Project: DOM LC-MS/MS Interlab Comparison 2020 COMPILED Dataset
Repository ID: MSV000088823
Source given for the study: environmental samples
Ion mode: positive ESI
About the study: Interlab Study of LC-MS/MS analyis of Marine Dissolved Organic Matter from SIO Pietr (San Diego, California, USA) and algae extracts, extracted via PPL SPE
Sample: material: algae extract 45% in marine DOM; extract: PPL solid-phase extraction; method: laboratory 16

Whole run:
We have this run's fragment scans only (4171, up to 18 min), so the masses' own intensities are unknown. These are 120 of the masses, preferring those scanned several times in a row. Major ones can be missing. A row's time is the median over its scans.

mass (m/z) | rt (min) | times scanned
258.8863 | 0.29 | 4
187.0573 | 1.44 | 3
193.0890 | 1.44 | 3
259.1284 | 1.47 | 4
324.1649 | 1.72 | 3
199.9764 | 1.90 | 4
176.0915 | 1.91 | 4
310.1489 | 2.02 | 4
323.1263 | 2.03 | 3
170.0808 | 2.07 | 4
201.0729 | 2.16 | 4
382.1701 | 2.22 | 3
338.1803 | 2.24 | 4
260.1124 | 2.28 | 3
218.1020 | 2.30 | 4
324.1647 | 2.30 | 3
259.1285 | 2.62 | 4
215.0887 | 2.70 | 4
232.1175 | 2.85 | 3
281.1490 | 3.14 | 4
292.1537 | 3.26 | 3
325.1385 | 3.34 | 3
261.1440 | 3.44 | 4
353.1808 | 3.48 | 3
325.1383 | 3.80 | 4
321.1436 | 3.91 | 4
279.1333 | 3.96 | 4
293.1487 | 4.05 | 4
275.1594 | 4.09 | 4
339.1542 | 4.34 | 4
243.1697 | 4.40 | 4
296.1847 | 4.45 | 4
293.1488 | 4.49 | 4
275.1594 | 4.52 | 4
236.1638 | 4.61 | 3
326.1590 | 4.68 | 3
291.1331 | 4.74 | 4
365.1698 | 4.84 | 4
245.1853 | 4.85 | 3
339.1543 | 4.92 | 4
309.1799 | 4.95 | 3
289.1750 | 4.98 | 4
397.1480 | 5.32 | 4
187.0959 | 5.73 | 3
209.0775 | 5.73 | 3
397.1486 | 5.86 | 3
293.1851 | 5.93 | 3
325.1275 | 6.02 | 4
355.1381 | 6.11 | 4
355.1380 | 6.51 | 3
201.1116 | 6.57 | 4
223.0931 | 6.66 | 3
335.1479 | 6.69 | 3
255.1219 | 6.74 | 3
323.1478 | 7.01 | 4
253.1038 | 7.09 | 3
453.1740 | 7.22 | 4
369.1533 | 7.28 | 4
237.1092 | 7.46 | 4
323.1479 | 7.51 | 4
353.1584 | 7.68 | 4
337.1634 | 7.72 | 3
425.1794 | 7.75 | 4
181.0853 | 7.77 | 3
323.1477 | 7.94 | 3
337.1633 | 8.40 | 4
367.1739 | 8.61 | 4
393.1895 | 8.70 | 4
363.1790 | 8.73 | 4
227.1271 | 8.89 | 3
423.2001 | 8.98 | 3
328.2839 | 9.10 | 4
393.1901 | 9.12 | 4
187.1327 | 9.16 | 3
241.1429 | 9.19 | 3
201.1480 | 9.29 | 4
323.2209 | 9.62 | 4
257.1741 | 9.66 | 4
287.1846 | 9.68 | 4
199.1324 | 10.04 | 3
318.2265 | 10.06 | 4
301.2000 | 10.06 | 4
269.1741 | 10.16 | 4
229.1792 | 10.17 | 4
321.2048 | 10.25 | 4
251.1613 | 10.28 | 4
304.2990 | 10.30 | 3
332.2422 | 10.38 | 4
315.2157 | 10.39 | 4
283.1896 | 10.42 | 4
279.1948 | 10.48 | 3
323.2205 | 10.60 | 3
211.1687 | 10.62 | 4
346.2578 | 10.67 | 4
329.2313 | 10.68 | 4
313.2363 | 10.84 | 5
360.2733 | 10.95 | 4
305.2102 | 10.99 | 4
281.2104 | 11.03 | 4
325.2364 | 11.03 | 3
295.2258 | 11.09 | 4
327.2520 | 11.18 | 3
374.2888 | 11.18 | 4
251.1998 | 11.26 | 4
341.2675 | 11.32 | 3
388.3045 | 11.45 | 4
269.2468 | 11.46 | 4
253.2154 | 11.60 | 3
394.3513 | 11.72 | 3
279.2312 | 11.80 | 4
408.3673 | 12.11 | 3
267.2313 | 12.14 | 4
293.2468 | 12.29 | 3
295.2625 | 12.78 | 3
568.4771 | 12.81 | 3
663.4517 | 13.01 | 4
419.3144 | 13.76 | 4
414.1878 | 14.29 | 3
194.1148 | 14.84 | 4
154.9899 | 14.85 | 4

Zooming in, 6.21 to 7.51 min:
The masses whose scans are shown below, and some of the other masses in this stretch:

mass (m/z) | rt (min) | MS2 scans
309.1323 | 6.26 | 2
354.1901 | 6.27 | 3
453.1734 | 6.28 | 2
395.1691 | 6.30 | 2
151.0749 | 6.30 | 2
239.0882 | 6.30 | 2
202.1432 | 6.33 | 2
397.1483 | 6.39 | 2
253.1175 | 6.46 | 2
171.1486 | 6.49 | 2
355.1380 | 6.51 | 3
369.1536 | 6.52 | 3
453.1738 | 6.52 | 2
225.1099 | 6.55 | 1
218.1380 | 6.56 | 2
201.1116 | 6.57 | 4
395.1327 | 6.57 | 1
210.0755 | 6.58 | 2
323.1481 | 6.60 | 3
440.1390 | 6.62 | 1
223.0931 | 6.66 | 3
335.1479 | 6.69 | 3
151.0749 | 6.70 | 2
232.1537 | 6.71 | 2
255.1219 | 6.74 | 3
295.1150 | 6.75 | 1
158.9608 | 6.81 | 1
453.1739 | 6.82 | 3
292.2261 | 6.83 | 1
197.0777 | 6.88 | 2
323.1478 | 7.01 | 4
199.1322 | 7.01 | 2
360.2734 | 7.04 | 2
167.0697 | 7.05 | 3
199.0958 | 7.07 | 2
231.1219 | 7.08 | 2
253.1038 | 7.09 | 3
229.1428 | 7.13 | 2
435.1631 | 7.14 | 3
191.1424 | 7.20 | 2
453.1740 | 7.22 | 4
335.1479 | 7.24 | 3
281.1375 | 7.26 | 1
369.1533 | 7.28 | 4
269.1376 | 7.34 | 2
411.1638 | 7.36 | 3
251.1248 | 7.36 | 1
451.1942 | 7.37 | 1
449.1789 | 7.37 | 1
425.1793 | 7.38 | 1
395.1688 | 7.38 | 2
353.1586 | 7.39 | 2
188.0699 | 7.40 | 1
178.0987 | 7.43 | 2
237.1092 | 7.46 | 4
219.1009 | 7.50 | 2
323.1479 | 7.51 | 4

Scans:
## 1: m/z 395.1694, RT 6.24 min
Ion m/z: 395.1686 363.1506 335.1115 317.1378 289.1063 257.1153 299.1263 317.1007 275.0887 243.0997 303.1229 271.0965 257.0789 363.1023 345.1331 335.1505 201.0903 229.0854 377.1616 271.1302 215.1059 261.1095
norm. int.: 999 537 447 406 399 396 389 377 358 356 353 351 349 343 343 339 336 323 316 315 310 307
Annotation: C20H27O8+; most likely C20H26O8 as [M+H]+. No structure assigned.
Fragment ions:
  201.0903 = C13H13O2+
  215.1059 = C14H15O2+
  229.0854 = C14H13O3+
  243.0997 = C15H15O3+
  257.1153 = C16H17O3+
  289.1063 = C16H17O5+
  299.1263 = C18H19O4+
  317.1007 = C17H17O6+
  317.1378 = C18H21O5+ loss of C2H6O3
  335.1115 = C17H19O7+ loss of C3H8O
  395.1686 = C20H27O8+ (precursor)

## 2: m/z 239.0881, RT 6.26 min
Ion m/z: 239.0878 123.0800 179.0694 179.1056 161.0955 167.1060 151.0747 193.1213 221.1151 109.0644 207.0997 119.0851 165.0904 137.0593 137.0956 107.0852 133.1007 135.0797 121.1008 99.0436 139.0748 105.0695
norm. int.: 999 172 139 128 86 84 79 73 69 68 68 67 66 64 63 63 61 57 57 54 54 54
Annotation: The ion is C10H16NaO5+. Another ion of the same compound would help confirm this.
Fragment ions:
  99.0436 = C5H7O2+
  105.0695 = C8H9+
  107.0852 = C8H11+
  109.0644 = C7H9O+
  119.0851 = C9H11+
  121.1008 = C9H13+
  123.0800 = C8H11O+
  135.0797 = C9H11O+
  137.0593 = C8H9O2+
  137.0956 = C9H13O+
  139.0748 = C8H11O2+
  151.0747 = C9H11O2+
  165.0904 = C10H13O2+
  179.0694 = C10H11O3+
  239.0878 = C10H16NaO5+ (precursor)

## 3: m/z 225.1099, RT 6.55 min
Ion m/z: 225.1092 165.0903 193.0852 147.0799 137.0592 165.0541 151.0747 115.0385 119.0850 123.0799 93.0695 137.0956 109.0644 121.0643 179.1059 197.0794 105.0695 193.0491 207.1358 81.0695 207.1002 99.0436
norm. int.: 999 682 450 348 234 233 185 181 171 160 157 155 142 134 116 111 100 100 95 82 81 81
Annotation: Tentative composition C10H18NaO4+. This spectrum alone may not be enough to confirm it.
Fragment ions:
  81.0695 = C6H9+
  93.0695 = C7H9+
  99.0436 = C5H7O2+
  105.0695 = C8H9+
  109.0644 = C7H9O+
  115.0385 = C5H7O3+
  119.0850 = C9H11+
  121.0643 = C8H9O+
  123.0799 = C8H11O+
  137.0592 = C8H9O2+
  137.0956 = C9H13O+
  147.0799 = C10H11O+
  151.0747 = C9H11O2+
  165.0903 = C10H13O2+
  225.1092 = C10H18NaO4+ (precursor)

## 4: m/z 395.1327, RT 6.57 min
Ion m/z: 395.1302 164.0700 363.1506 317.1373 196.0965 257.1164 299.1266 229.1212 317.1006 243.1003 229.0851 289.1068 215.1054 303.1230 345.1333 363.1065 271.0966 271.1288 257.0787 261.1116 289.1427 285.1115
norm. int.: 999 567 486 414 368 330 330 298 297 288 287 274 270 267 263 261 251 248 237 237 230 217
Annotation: Tentative composition C19H23O9+. May be an in-source fragment.
Fragment ions:
  215.1054 = C14H15O2+
  229.0851 = C14H13O3+
  229.1212 = C15H17O2+
  243.1003 = C15H15O3+
  257.1164 = C16H17O3+
  261.1116 = C15H17O4+
  285.1115 = C17H17O4+
  289.1068 = C16H17O5+
  289.1427 = C17H21O4+
  299.1266 = C18H19O4+ loss of CH4O5
  317.1006 = C17H17O6+ loss of C2H6O3
  317.1373 = C18H21O5+ loss of CH2O4
  363.1065 = C18H19O8+ loss of CH4O
  395.1302 = C19H23O9+ (precursor)

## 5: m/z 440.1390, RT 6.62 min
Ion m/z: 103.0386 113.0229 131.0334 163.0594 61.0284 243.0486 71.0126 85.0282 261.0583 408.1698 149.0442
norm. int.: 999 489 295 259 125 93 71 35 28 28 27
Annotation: C16H26NO13+; most likely C16H22O13 as [M+NH4]+. No structure assigned.
Fragment ions:
  61.0284 = C2H5O2+
  71.0126 = C3H3O2+
  103.0386 = C4H7O3+
  113.0229 = C5H5O3+
  131.0334 = C5H7O4+
  163.0594 = C6H11O5+
  243.0486 = C10H11O7+

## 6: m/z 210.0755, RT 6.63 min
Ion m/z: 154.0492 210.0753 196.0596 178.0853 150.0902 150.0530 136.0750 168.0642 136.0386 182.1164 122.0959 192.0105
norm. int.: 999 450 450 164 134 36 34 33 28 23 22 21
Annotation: Tentative composition C10H12NO4+.
Fragment ions:
  154.0492 = C7H8NO3+ loss of C3H4O
  196.0596 = C9H10NO4+ loss of CH2
  210.0753 = C10H12NO4+ (precursor)

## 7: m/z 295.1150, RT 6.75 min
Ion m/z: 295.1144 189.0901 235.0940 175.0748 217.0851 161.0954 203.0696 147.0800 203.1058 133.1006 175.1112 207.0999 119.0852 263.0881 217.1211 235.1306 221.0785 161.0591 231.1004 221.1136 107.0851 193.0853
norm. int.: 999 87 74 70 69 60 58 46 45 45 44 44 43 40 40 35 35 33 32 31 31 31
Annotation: Tentative composition C13H20NaO6+. Another ion of the same compound would help confirm this.
Fragment ions:
  107.0851 = C8H11+
  119.0852 = C9H11+
  133.1006 = C10H13+
  147.0800 = C10H11O+
  161.0591 = C10H9O2+
  161.0954 = C11H13O+
  175.0748 = C11H11O2+
  175.1112 = C12H15O+
  189.0901 = C12H13O2+
  193.0853 = C11H13O3+
  203.0696 = C12H11O3+
  203.1058 = C13H15O2+
  207.0999 = C12H15O3+
  217.0851 = C13H13O3+
  221.0785 = C10H14NaO4+ loss of C3H6O2
  221.1136 = C11H18NaO3+ loss of C2H2O3
  235.0940 = C11H16NaO4+ loss of C2H4O2
  263.0881 = C12H16NaO5+ loss of CH4O
  295.1144 = C13H20NaO6+ (precursor)

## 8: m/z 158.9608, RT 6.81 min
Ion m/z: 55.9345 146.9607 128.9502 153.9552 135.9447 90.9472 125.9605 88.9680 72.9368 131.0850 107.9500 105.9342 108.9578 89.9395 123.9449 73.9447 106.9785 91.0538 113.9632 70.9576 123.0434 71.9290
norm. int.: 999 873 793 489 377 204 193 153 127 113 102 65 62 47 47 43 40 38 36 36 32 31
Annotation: Reads as inorganic or metal-containing ion.

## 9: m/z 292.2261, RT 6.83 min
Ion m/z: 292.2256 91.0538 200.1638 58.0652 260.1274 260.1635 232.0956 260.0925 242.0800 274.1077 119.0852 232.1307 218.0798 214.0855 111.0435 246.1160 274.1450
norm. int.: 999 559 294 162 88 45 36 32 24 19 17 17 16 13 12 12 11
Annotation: C18H30NO2+; most likely C18H30NO2 as [M]+. No structure assigned.
Chance of each structure for C18H30NO2 [M]+:
  13% C[N+](C)(CCCCCCCCC(=O)O)Cc1ccccc1 (in silico)
  87% other
Fragment ions:
  58.0652 = C3H8N+
  91.0538 = C7H7+
  200.1638 = C11H22NO2+ loss of C7H8
  292.2256 = C18H30NO2+ (precursor)

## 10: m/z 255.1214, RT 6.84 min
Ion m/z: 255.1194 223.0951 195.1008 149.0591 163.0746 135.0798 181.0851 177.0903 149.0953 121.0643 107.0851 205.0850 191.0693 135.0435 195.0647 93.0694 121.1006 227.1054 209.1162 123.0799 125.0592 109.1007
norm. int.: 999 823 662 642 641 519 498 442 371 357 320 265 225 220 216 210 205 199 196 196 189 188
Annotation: Neutral losses: CH4O to 223.0951, CH2O2 to 209.1162, C2H4O2 to 195.1008, C6H10O5 to 93.0694. Formula candidates: C13H19O5+ 0.74. Under C13H19O5+: assigned product ions: 223.0951 C12H15O4+, 209.1162 C12H17O3+, 205.0850 C12H13O3+, 195.1008 C11H15O3+, 195.0647 C10H11O4+, 191.0693 C11H11O3+, 181.0851 C10H13O3+, 177.0903 C11H13O2+, 163.0746 C10H11O2+, 149.0953 C10H13O+, 149.0591 C9H9O2+, 135.0798 C9H11O+, 135.0435 C8H7O2+, 125.0592 C7H9O2+, 123.0799 C8H11O+, 121.1006 C9H13+, 121.0643 C8H9O+, 109.1007 C8H13+, 107.0851 C8H11+, 93.0694 C7H9+. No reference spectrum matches.

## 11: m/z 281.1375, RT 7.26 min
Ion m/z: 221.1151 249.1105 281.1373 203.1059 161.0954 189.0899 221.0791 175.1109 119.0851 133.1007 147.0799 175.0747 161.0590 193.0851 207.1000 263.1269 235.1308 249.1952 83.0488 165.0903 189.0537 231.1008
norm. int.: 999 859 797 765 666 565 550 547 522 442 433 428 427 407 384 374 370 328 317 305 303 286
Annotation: The ion is C15H21O5+.
Fragment ions:
  83.0488 = C5H7O+
  119.0851 = C9H11+
  133.1007 = C10H13+
  147.0799 = C10H11O+
  161.0590 = C10H9O2+
  161.0954 = C11H13O+
  165.0903 = C10H13O2+
  175.0747 = C11H11O2+
  175.1109 = C12H15O+
  189.0899 = C12H13O2+ loss of C3H8O3
  193.0851 = C11H13O3+ loss of C4H8O2
  203.1059 = C13H15O2+ loss of C2H6O3
  207.1000 = C12H15O3+ loss of C3H6O2
  221.0791 = C12H13O4+ loss of C3H8O
  231.1008 = C14H15O3+
  249.1105 = C14H17O4+ loss of CH4O
  263.1269 = C15H19O4+ loss of H2O
  281.1373 = C15H21O5+ (precursor)

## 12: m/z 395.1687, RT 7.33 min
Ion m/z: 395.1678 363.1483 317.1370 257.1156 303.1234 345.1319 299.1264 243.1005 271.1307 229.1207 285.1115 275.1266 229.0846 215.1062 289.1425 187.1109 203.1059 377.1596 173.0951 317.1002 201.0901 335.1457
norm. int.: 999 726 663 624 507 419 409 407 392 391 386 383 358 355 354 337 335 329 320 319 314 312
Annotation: C20H27O8+; most likely C20H26O8 as [M+H]+. No structure assigned.
Fragment ions:
  173.0951 = C12H13O+
  187.1109 = C13H15O+
  201.0901 = C13H13O2+
  203.1059 = C13H15O2+
  215.1062 = C14H15O2+
  229.0846 = C14H13O3+
  229.1207 = C15H17O2+
  243.1005 = C15H15O3+
  257.1156 = C16H17O3+
  275.1266 = C16H19O4+
  285.1115 = C17H17O4+
  289.1425 = C17H21O4+
  299.1264 = C18H19O4+
  317.1002 = C17H17O6+
  317.1370 = C18H21O5+ loss of C2H6O3
  345.1319 = C19H21O6+
  395.1678 = C20H27O8+ (precursor)

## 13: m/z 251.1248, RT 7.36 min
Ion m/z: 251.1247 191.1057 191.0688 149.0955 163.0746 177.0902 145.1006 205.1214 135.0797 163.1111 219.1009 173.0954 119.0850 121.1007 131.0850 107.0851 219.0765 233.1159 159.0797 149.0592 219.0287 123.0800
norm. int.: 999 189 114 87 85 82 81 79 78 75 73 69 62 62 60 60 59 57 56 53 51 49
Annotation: Tentative composition C12H20NaO4+.
Fragment ions:
  107.0851 = C8H11+
  119.0850 = C9H11+
  121.1007 = C9H13+
  123.0800 = C8H11O+
  131.0850 = C10H11+
  135.0797 = C9H11O+
  145.1006 = C11H13+
  149.0592 = C9H9O2+
  149.0955 = C10H13O+
  159.0797 = C11H11O+
  163.0746 = C10H11O2+
  163.1111 = C11H15O+
  173.0954 = C12H13O+
  177.0902 = C11H13O2+
  191.1057 = C12H15O2+
  251.1247 = C12H20NaO4+ (precursor)

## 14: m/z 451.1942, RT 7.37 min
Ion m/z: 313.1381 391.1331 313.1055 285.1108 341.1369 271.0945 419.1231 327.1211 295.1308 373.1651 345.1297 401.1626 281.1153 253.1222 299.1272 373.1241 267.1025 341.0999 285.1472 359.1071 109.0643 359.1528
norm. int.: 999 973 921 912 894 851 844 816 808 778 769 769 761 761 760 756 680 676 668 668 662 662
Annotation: Tentative composition C23H31O9+. A better scan would help confirm this.

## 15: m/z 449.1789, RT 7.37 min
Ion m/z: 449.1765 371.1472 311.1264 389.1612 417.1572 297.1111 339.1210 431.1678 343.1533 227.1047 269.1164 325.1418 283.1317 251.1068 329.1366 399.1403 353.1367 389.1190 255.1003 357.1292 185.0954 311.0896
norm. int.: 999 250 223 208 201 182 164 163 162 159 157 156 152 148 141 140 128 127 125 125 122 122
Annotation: Tentative composition C23H29O9+.
Fragment ions:
  185.0954 = C13H13O+
  255.1003 = C16H15O3+
  269.1164 = C17H17O3+
  283.1317 = C18H19O3+
  297.1111 = C18H17O4+
  311.1264 = C19H19O4+
  325.1418 = C20H21O4+
  329.1366 = C19H21O5+
  339.1210 = C20H19O5+
  343.1533 = C20H23O5+
  353.1367 = C21H21O5+
  371.1472 = C21H23O6+ loss of C2H6O3
  431.1678 = C23H27O8+ loss of H2O
  449.1765 = C23H29O9+ (precursor)

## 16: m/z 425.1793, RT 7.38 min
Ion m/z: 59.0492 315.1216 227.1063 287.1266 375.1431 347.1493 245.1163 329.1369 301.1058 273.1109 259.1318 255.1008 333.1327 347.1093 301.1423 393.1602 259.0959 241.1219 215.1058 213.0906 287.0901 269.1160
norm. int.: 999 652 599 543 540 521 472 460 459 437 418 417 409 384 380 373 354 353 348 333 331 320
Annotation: C21H29O9+; most likely C21H28O9 as [M+H]+. No structure assigned.
Chance of each structure for C21H28O9 [M+H]+:
  7% COC(=O)CC1(C)C(C(C)=O)CC2OC(=O)CC3C4(C(=O)OC)OCC23C1CC4O (in silico)
  3% COC(=O)CC1(C)C(C(C)=O)CC2OC(=O)CC3C4(C(=O)OC)CC(O)C1C23CO4 (in silico)
  90% other
Fragment ions:
  59.0492 = C3H7O+
  213.0906 = C14H13O2+
  215.1058 = C14H15O2+
  227.1063 = C15H15O2+
  241.1219 = C16H17O2+
  245.1163 = C15H17O3+
  259.0959 = C15H15O4+
  259.1318 = C16H19O3+
  273.1109 = C16H17O4+
  287.1266 = C17H19O4+
  301.1423 = C18H21O4+
  315.1216 = C18H19O5+
  329.1369 = C19H21O5+
  333.1327 = C18H21O6+ loss of C3H8O3
  375.1431 = C20H23O7+

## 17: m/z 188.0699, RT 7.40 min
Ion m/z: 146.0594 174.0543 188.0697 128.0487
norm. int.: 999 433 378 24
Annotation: The ion is C11H10NO2+.
Fragment ions:
  146.0594 = C9H8NO+ loss of C2H2O
  174.0543 = C10H8NO2+ loss of CH2
  188.0697 = C11H10NO2+ (precursor)

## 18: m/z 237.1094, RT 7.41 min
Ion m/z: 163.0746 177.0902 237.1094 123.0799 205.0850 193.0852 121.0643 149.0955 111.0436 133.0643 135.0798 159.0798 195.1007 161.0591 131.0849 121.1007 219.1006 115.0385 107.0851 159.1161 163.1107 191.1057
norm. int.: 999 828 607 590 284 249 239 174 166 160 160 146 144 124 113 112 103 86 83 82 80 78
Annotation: C11H18NaO4+; most likely C11H18O4 as [M+Na]+. No structure assigned. Another ion of the same compound would help confirm this.
Fragment ions:
  107.0851 = C8H11+
  111.0436 = C6H7O2+
  115.0385 = C5H7O3+
  121.0643 = C8H9O+
  121.1007 = C9H13+
  123.0799 = C8H11O+
  131.0849 = C10H11+
  133.0643 = C9H9O+
  135.0798 = C9H11O+
  149.0955 = C10H13O+
  159.0798 = C11H11O+
  163.0746 = C10H11O2+
  163.1107 = C11H15O+
  177.0902 = C11H13O2+
  195.1007 = C11H15O3+
  237.1094 = C11H18NaO4+ (precursor)

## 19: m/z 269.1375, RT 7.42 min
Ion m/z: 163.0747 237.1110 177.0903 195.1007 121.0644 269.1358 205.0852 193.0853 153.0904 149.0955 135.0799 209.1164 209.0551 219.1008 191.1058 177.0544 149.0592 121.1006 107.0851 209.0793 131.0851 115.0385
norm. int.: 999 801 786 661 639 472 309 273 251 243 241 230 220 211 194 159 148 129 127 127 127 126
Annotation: C14H21O5+; most likely C14H20O5 as [M+H]+. No structure assigned.
Fragment ions:
  107.0851 = C8H11+
  115.0385 = C5H7O3+
  121.0644 = C8H9O+
  121.1006 = C9H13+
  131.0851 = C10H11+
  135.0799 = C9H11O+
  149.0592 = C9H9O2+
  149.0955 = C10H13O+
  153.0904 = C9H13O2+
  163.0747 = C10H11O2+
  177.0903 = C11H13O2+ loss of C3H8O3
  191.1058 = C12H15O2+ loss of C2H6O3
  193.0853 = C11H13O3+ loss of C3H8O2
  195.1007 = C11H15O3+ loss of C3H6O2
  205.0852 = C12H13O3+
  209.0793 = C11H13O4+ loss of C3H8O
  209.1164 = C12H17O3+ loss of C2H4O2
  219.1008 = C13H15O3+
  237.1110 = C13H17O4+ loss of CH4O
  269.1358 = C14H21O5+ (precursor)

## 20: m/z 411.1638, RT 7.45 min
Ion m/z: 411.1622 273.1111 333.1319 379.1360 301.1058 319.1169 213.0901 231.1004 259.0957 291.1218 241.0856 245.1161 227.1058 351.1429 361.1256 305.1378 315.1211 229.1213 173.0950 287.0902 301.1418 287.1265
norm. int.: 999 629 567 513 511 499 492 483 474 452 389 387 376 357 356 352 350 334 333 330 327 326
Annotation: C20H27O9+; most likely C20H26O9 as [M+H]+. No structure assigned.
Fragment ions:
  173.0950 = C12H13O+
  213.0901 = C14H13O2+
  227.1058 = C15H15O2+
  229.1213 = C15H17O2+
  231.1004 = C14H15O3+
  245.1161 = C15H17O3+
  259.0957 = C15H15O4+
  273.1111 = C16H17O4+
  287.1265 = C17H19O4+
  291.1218 = C16H19O5+
  301.1058 = C17H17O5+
  301.1418 = C18H21O4+
  305.1378 = C17H21O5+
  315.1211 = C18H19O5+
  319.1169 = C17H19O6+ loss of C3H8O3
  333.1319 = C18H21O6+ loss of C2H6O3
  351.1429 = C18H23O7+ loss of C2H4O2
  411.1622 = C20H27O9+ (precursor)

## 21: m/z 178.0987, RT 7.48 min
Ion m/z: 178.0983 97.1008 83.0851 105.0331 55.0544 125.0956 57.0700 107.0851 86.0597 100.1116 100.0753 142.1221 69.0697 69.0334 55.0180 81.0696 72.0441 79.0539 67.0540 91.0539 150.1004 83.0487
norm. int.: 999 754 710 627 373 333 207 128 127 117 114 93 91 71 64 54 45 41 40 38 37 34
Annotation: C8H17ClNO+; most likely C8H16ClNO as [M+H]+. No structure assigned.
Chance of each structure for C8H16ClNO [M+H]+:
  34% 8-chlorooctanamide, NC(=O)CCCCCCCCl
  6% 3-chlorooctanamide, CCCCCC(Cl)CC(N)=O
  60% other
Fragment ions:
  55.0180 = C3H3O+
  55.0544 = C4H7+
  57.0700 = C4H9+
  67.0540 = C5H7+
  69.0334 = C4H5O+
  69.0697 = C5H9+
  72.0441 = C3H6NO+
  79.0539 = C6H7+
  81.0696 = C6H9+
  83.0487 = C5H7O+
  83.0851 = C6H11+ loss of C2H6ClNO
  86.0597 = C4H8NO+ loss of C4H9Cl
  97.1008 = C7H13+ loss of CH4ClNO
  100.0753 = C5H10NO+ loss of C3H7Cl
  100.1116 = C6H14N+ loss of C2H3ClO
  142.1221 = C8H16NO+ loss of HCl
  178.0983 = C8H17ClNO+ (precursor)

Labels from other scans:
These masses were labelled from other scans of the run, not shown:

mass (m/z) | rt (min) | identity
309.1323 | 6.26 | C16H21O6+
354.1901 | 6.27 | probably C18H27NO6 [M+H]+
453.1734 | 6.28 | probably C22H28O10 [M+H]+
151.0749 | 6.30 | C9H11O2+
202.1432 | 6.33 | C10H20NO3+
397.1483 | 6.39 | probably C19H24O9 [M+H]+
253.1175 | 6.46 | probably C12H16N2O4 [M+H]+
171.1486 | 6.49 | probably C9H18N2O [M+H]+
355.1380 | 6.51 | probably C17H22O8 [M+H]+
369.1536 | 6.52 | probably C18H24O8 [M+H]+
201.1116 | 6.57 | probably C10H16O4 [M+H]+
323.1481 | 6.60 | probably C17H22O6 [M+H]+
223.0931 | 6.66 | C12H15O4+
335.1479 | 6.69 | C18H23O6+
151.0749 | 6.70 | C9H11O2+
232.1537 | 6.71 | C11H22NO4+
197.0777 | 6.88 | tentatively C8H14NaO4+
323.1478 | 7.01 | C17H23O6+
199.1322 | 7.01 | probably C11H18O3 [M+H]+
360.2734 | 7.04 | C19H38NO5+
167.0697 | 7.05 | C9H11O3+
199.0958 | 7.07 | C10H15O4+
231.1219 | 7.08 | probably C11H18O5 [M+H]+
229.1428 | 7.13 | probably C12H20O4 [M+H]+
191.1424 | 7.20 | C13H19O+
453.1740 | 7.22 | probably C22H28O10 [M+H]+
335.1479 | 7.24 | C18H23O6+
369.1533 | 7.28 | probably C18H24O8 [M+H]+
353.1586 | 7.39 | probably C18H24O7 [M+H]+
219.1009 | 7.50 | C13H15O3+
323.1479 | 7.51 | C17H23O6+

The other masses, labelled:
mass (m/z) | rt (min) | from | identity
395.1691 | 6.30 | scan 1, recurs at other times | probably C20H26O8 [M+H]+ (perhaps background, or a peak's tail)
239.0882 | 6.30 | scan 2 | probably C10H16NaO5+
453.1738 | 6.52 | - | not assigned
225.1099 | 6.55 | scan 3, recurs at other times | tentatively C10H18NaO4+ (perhaps background, or a peak's tail)
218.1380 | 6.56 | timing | probably [M+NH4]+ of the molecule that gives 201.1116 (C10H16O4)
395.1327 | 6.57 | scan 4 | tentatively C19H23O9+
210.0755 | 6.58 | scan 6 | tentatively C10H12NO4+
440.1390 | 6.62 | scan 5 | probably C16H22O13 [M+NH4]+
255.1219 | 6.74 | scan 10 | not assigned
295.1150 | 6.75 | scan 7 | tentatively C13H20NaO6+
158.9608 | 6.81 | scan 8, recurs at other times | probably an inorganic or metal-containing ion (perhaps background, or a peak's tail)
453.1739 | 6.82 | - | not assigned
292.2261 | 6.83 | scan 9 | probably C18H30NO2 [M]+
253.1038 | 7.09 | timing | probably [M+Na]+ of the molecule that gives 231.1219 (C11H18O5)
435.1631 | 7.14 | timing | probably [M+H-H2O]+ of the molecule that gives 453.1740 (C22H28O10)
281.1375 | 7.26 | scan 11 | C15H21O5+
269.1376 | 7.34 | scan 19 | probably C14H20O5 [M+H]+
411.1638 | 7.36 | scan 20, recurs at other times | probably C20H26O9 [M+H]+ (perhaps background, or a peak's tail)
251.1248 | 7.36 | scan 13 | tentatively C12H20NaO4+
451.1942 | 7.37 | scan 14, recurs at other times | tentatively C23H31O9+ (perhaps background, or a peak's tail)
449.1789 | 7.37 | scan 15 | tentatively C23H29O9+
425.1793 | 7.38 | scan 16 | probably C21H28O9 [M+H]+
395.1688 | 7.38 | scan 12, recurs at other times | probably C20H26O8 [M+H]+ (perhaps background, or a peak's tail)
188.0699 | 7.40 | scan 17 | C11H10NO2+
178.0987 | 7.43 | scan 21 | probably C8H16ClNO [M+H]+
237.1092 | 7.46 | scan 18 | probably C11H18O4 [M+Na]+

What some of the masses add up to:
- At 6.57 min, 2 masses probably come from one molecule, C10H16O4: 201.1116 [M+H]+ and 218.1380 [M+NH4]+.
- At 7.08 min, 2 masses probably come from one molecule, C11H18O5: 231.1219 [M+H]+ and 253.1038 [M+Na]+.
- At 7.22 min, 2 masses probably come from one molecule, C22H28O10: 453.1740 [M+H]+ and 435.1631 [M+H-H2O]+.